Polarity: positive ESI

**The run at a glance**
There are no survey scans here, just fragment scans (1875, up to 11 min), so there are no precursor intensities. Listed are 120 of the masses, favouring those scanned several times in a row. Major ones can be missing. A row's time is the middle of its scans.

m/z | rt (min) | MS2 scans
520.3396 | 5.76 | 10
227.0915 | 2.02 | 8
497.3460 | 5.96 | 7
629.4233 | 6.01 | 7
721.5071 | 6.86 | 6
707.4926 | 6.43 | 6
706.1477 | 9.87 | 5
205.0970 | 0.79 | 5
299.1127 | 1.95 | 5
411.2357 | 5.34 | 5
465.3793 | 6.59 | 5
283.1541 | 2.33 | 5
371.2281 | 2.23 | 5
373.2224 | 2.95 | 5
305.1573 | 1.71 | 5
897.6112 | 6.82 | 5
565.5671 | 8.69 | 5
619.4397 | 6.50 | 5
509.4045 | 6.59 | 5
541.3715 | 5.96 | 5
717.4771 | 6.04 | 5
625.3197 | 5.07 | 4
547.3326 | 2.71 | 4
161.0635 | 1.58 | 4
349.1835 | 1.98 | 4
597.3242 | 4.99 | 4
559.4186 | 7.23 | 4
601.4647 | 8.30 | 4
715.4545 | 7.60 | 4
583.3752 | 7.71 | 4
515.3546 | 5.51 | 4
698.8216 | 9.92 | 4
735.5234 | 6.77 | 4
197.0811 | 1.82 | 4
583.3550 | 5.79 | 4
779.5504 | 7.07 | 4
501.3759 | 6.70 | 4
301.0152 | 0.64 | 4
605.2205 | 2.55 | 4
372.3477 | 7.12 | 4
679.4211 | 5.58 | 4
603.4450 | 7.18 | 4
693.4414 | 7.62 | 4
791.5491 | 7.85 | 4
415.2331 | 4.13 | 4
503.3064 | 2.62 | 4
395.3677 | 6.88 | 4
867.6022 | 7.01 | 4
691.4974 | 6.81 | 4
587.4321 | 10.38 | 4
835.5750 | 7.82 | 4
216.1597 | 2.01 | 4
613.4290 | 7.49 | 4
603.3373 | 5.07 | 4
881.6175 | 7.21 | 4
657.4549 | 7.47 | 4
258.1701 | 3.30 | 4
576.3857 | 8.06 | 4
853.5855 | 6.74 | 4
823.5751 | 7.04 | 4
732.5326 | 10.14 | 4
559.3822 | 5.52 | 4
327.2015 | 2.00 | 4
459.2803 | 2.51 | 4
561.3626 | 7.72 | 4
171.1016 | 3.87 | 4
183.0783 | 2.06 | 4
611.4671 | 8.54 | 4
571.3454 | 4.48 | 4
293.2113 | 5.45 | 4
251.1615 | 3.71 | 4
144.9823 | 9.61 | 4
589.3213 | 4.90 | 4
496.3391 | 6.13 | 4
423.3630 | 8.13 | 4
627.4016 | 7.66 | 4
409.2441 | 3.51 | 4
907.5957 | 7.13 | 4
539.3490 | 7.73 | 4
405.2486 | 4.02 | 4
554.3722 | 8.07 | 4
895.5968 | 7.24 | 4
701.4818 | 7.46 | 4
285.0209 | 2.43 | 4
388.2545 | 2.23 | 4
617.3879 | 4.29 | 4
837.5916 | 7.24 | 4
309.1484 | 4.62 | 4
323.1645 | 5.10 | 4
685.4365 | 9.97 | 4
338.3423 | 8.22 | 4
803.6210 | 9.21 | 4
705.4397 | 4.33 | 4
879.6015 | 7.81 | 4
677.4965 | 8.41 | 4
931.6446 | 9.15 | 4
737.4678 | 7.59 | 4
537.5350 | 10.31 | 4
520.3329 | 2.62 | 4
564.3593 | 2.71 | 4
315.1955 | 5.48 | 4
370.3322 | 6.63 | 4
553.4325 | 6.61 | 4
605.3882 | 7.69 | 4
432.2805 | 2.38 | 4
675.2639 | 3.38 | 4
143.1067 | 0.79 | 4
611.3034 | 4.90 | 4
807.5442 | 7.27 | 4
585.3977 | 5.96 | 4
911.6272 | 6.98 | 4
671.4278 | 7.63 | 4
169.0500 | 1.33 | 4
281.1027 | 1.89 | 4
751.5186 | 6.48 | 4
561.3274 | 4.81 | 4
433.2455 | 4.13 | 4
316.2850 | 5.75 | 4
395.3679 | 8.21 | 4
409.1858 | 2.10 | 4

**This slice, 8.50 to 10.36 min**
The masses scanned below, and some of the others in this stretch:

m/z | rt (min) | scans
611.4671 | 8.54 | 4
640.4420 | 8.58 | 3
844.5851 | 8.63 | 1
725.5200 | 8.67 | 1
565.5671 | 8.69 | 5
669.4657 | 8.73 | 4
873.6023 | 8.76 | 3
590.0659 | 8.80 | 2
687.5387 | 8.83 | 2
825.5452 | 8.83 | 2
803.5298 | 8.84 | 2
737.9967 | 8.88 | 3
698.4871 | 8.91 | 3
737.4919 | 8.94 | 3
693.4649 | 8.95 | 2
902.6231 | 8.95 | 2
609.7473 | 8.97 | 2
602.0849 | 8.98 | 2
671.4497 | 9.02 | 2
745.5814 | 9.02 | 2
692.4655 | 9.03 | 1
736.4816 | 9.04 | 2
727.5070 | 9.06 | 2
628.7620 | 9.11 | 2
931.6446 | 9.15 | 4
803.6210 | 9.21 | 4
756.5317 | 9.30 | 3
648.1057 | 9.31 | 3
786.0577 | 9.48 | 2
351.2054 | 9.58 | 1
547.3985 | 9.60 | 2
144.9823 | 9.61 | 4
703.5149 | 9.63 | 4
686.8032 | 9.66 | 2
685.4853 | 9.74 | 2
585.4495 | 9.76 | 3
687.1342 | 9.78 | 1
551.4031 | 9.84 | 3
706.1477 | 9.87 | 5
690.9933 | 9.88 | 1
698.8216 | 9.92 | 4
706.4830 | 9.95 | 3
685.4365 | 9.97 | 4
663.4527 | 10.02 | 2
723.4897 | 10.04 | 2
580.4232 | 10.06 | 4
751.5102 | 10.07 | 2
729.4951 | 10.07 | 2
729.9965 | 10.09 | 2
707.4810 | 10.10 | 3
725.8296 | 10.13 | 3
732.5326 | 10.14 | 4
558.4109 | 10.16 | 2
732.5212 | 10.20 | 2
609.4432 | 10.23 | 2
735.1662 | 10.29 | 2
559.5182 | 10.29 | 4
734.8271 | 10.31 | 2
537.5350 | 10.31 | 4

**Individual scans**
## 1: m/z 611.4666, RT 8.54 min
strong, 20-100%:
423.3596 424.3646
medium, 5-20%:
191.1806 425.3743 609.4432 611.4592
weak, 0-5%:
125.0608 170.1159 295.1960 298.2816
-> Tentative composition C39H63O5+. This scan alone may not settle the call.

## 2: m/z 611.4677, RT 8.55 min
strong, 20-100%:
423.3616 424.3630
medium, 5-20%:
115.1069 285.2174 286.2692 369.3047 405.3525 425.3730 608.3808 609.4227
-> C39H63O5+; most likely C39H62O5 as [M+H]+. No structure assigned. Confidence 0.81. Class: Prenol lipids. This scan alone may not settle the call.
Peaks:
- 423.3616 C30H47O+
- 405.3525 C30H45+

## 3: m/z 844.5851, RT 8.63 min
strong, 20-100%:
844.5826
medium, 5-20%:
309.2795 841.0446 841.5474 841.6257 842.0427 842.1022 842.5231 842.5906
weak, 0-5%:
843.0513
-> Tentative composition C47H84NNaO8P+. This ion alone may not settle the call.

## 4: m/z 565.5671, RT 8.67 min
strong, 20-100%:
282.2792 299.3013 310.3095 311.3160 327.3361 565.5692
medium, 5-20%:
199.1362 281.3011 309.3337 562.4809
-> C36H73N2O2+; most likely C36H72N2O2 as [M+H]+. No structure assigned.

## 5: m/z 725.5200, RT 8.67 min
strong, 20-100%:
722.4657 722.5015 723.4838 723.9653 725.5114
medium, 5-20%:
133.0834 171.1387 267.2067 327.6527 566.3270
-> Low-mass fragments fit 171.1387 C10H19O2+. Formula: undetermined. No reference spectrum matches.

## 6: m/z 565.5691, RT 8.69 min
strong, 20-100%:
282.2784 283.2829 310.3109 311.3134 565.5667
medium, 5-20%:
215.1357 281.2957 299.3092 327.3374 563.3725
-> [M+H]+ of C36H72N2O2; a weak lead is N-[2-(hexadecanoylamino)ethyl]octadecanamide, CCCCCCCCCCCCCCCCCC(=O)NCCNC(=O)CCCCCCCCCCCCCCC or something close to it. This scan alone may not settle the call. Confidence 0.61.
Peaks:
- 565.5667 C36H73N2O2+ (precursor)
- 327.3374 C20H43N2O+
- 310.3109 C20H40NO+
- 282.2784 C18H36NO+
- 281.2957 C18H37N2+

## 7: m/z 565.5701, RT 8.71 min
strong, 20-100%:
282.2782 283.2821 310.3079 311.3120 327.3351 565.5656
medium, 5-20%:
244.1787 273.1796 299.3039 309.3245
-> Formula: undetermined. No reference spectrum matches.

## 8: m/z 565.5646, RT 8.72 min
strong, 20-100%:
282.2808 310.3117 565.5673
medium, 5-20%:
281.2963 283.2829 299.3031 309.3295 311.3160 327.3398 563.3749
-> Ion formula C36H73N2O2+; adduct and structure open. This scan alone may not settle the call.

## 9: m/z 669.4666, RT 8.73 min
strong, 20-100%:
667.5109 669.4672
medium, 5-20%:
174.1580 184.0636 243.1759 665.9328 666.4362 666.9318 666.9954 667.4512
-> Formula: undetermined. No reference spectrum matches.

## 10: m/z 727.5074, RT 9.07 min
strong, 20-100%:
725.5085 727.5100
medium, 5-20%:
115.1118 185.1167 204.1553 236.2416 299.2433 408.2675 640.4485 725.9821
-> Low-mass fragments fit 115.1118 C7H15O+. Formula: undetermined. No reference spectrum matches.

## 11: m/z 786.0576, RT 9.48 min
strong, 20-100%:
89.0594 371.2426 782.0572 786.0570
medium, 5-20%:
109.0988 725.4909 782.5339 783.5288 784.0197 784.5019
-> Low-mass fragments fit 89.0594 C4H9O2+. Often a marker: 89.0594 (polyethylene glycol unit); isomers are possible. Formula: undetermined. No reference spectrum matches.

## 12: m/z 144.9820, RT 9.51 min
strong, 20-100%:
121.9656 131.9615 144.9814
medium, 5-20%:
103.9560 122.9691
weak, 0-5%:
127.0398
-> Tentative composition C2H7ClO3P+. This scan alone may not settle the call. Some main peaks are unassigned, so the spectrum may be mixed.

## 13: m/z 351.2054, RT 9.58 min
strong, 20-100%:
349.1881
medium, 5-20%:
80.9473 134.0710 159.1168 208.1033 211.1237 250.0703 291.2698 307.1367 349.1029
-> Low-mass fragments fit 159.1168 C12H15+, 134.0710 C7H8N3+. Formula: undetermined. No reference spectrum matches.

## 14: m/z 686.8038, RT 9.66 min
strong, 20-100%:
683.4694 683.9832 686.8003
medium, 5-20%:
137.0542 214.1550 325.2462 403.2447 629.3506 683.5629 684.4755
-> Formula: undetermined. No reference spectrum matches.

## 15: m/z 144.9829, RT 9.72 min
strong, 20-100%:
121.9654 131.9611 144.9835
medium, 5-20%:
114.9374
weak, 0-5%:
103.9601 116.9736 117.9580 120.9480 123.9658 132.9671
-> Likely inorganic or metal-containing ion. Confidence 0.80.

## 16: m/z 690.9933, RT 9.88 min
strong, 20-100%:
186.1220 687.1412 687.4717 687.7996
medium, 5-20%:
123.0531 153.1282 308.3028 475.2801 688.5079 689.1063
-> Low-mass fragments fit 153.1282 C10H17O+. Formula: undetermined. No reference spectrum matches.

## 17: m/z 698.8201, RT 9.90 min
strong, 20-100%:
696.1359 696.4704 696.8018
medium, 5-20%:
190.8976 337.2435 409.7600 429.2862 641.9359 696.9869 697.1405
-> Formula: undetermined. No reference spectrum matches.

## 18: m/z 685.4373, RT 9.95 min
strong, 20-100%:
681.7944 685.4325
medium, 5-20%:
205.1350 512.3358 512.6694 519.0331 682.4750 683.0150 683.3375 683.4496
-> Tentative composition C42H63NaO4P+. This ion alone may not settle the call.

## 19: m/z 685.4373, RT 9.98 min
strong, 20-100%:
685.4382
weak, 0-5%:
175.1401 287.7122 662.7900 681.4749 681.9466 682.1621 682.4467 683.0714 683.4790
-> Ion formula C42H63NaO4P+; adduct and structure open. This ion alone may not settle the call.

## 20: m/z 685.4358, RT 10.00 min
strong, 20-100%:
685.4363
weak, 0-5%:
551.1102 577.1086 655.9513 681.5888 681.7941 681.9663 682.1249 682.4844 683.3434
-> Ion formula C42H63NaO4P+; adduct and structure open. This ion alone may not settle the call.

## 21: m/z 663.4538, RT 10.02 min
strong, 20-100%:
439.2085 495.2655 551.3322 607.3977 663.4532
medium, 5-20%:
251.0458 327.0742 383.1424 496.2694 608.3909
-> [M+H]+, C42H63O4P, CC(C)(C)c1ccc(OP(=O)(Oc2ccc(C(C)(C)C)cc2C(C)(C)C)Oc2ccc(C(C)(C)C)cc2C(C)(C)C)c(C(C)(C)C)c1, Tris(2,4-di-tert-butylphenyl)phosphate [level 2]. Belongs to Organic phosphoric acids and derivatives.
Peaks:
- 663.4532 C42H64O4P+ (precursor)
- 495.2655 C30H40O4P+
- 383.1424 C22H24O4P+

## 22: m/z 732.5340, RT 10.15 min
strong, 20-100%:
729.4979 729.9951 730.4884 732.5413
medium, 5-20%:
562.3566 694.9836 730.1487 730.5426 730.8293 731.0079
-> Formula: undetermined. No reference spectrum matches.

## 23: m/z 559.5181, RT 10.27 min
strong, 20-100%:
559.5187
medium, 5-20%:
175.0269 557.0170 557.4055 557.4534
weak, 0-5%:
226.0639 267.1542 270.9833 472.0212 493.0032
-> Tentative composition C34H68N2NaO2+. This ion alone may not settle the call.

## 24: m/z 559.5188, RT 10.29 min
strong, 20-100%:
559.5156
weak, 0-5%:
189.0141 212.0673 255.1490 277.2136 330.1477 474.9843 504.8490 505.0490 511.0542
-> Tentative composition C34H68N2NaO2+. This ion alone may not settle the call.

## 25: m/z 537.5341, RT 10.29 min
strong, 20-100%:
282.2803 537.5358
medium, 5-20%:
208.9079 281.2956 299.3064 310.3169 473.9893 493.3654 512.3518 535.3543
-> C34H69N2O2+; most likely C34H68N2O2 as [M+H]+. No structure assigned. Confidence 0.75. Class: Fatty Acyls.
Peaks:
- 537.5358 C34H69N2O2+ (precursor)
- 299.3064 C18H39N2O+
- 282.2803 C18H36NO+
- 281.2956 C18H37N2+
Candidates for C34H68N2O2 [M+H]+, with the chance of each:
- N-[2-(hexadecanoylamino)ethyl]hexadecanamide, CCCCCCCCCCCCCCCC(=O)NCCNC(=O)CCCCCCCCCCCCCCC (38%)
- 2-hexyl-N-[2-(2-hexyldecanoylamino)ethyl]decanamide, CCCCCCCCC(CCCCCC)C(=O)NCCNC(=O)C(CCCCCC)CCCCCCCC (8%)
- other (54%)

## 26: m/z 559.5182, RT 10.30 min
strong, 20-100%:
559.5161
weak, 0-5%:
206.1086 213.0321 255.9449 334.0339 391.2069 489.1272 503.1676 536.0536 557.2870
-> Appears at about the same time as scan 25, and together they fit one molecule, C34H68N2O2, as [M+H]+ there and [M+Na]+ here. So this ion is probably C34H68N2NaO2+.

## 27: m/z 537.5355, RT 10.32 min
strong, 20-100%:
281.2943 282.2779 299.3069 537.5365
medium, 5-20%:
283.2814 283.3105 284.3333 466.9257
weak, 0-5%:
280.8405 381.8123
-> [M+H]+ of C34H68N2O2; a weak lead is N-[2-(hexadecanoylamino)ethyl]hexadecanamide, CCCCCCCCCCCCCCCC(=O)NCCNC(=O)CCCCCCCCCCCCCCC or something close to it. Confidence 0.66. Class: Fatty Acyls.
Peaks:
- 537.5365 C34H69N2O2+ (precursor)
- 299.3069 C18H39N2O+
- 283.3105 C18H39N2+
- 282.2779 C18H36NO+
- 281.2943 C18H37N2+

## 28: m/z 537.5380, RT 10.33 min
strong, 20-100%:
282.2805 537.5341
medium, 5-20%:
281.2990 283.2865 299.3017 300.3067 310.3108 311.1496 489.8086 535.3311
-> Tentative composition C34H69N2O2+. This scan alone may not settle the call.

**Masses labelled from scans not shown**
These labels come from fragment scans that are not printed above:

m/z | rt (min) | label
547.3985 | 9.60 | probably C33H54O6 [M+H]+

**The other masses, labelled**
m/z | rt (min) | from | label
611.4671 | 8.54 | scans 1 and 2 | probably C39H62O5 [M+H]+
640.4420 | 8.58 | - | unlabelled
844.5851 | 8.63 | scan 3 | tentatively C47H84NNaO8P+
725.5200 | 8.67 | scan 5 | unlabelled
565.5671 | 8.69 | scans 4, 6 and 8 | tentatively N-[2-(hexadecanoylamino)ethyl]octadecanamide or an isomer, C36H72N2O2 [M+H]+, usually a lab contaminant
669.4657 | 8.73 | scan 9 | unlabelled
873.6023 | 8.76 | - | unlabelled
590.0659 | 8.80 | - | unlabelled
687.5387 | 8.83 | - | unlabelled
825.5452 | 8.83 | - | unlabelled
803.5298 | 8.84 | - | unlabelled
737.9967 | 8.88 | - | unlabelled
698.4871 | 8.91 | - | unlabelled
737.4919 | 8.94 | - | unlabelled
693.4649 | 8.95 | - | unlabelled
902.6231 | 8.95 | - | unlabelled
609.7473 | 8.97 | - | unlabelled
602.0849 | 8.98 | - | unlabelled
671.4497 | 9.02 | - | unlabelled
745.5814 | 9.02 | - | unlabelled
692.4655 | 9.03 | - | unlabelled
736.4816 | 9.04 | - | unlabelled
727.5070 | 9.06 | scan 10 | unlabelled
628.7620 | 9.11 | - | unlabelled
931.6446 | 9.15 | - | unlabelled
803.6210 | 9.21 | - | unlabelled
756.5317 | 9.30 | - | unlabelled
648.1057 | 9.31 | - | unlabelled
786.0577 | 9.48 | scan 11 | unlabelled
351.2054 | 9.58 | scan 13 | unlabelled
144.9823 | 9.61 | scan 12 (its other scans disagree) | tentatively C2H7ClO3P+ (the spectrum may be mixed)
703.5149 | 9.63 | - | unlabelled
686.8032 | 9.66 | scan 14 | unlabelled
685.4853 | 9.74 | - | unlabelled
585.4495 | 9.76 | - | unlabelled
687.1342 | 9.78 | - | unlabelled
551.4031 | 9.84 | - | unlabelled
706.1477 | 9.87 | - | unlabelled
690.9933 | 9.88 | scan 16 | unlabelled
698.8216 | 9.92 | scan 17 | unlabelled
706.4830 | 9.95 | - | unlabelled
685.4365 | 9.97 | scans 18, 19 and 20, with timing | probably [M+Na]+ of the molecule that gives 663.4527 (putatively Tris(2,4-di-tert-butylphenyl)phosphate), usually a lab contaminant
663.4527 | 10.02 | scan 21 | putatively Tris(2,4-di-tert-butylphenyl)phosphate, C42H63O4P [M+H]+, usually a lab contaminant
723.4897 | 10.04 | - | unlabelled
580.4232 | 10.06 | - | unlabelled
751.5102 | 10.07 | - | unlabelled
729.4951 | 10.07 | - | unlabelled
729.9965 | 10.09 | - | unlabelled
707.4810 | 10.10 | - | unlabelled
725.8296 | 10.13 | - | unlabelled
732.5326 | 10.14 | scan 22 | unlabelled
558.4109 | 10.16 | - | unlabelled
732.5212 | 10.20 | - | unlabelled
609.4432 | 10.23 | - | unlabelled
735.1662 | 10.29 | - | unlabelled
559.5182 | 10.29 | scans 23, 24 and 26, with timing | probably [M+Na]+ of the molecule that gives 537.5350 (tentatively N-[2-(hexadecanoylamino)ethyl]hexadecanamide or an isomer), usually a lab contaminant
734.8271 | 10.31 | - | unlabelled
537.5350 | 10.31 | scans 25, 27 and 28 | tentatively N-[2-(hexadecanoylamino)ethyl]hexadecanamide or an isomer, C34H68N2O2 [M+H]+, usually a lab contaminant

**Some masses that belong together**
- At 10.02 min, 2 masses probably come from one molecule, putatively Tris(2,4-di-tert-butylphenyl)phosphate (C42H63O4P), usually a lab contaminant: 663.4527 [M+H]+ and 685.4365 [M+Na]+.
- At 10.31 min, 2 masses probably come from one molecule, tentatively N-[2-(hexadecanoylamino)ethyl]hexadecanamide or an isomer (C34H68N2O2), usually a lab contaminant: 537.5350 [M+H]+ and 559.5182 [M+Na]+.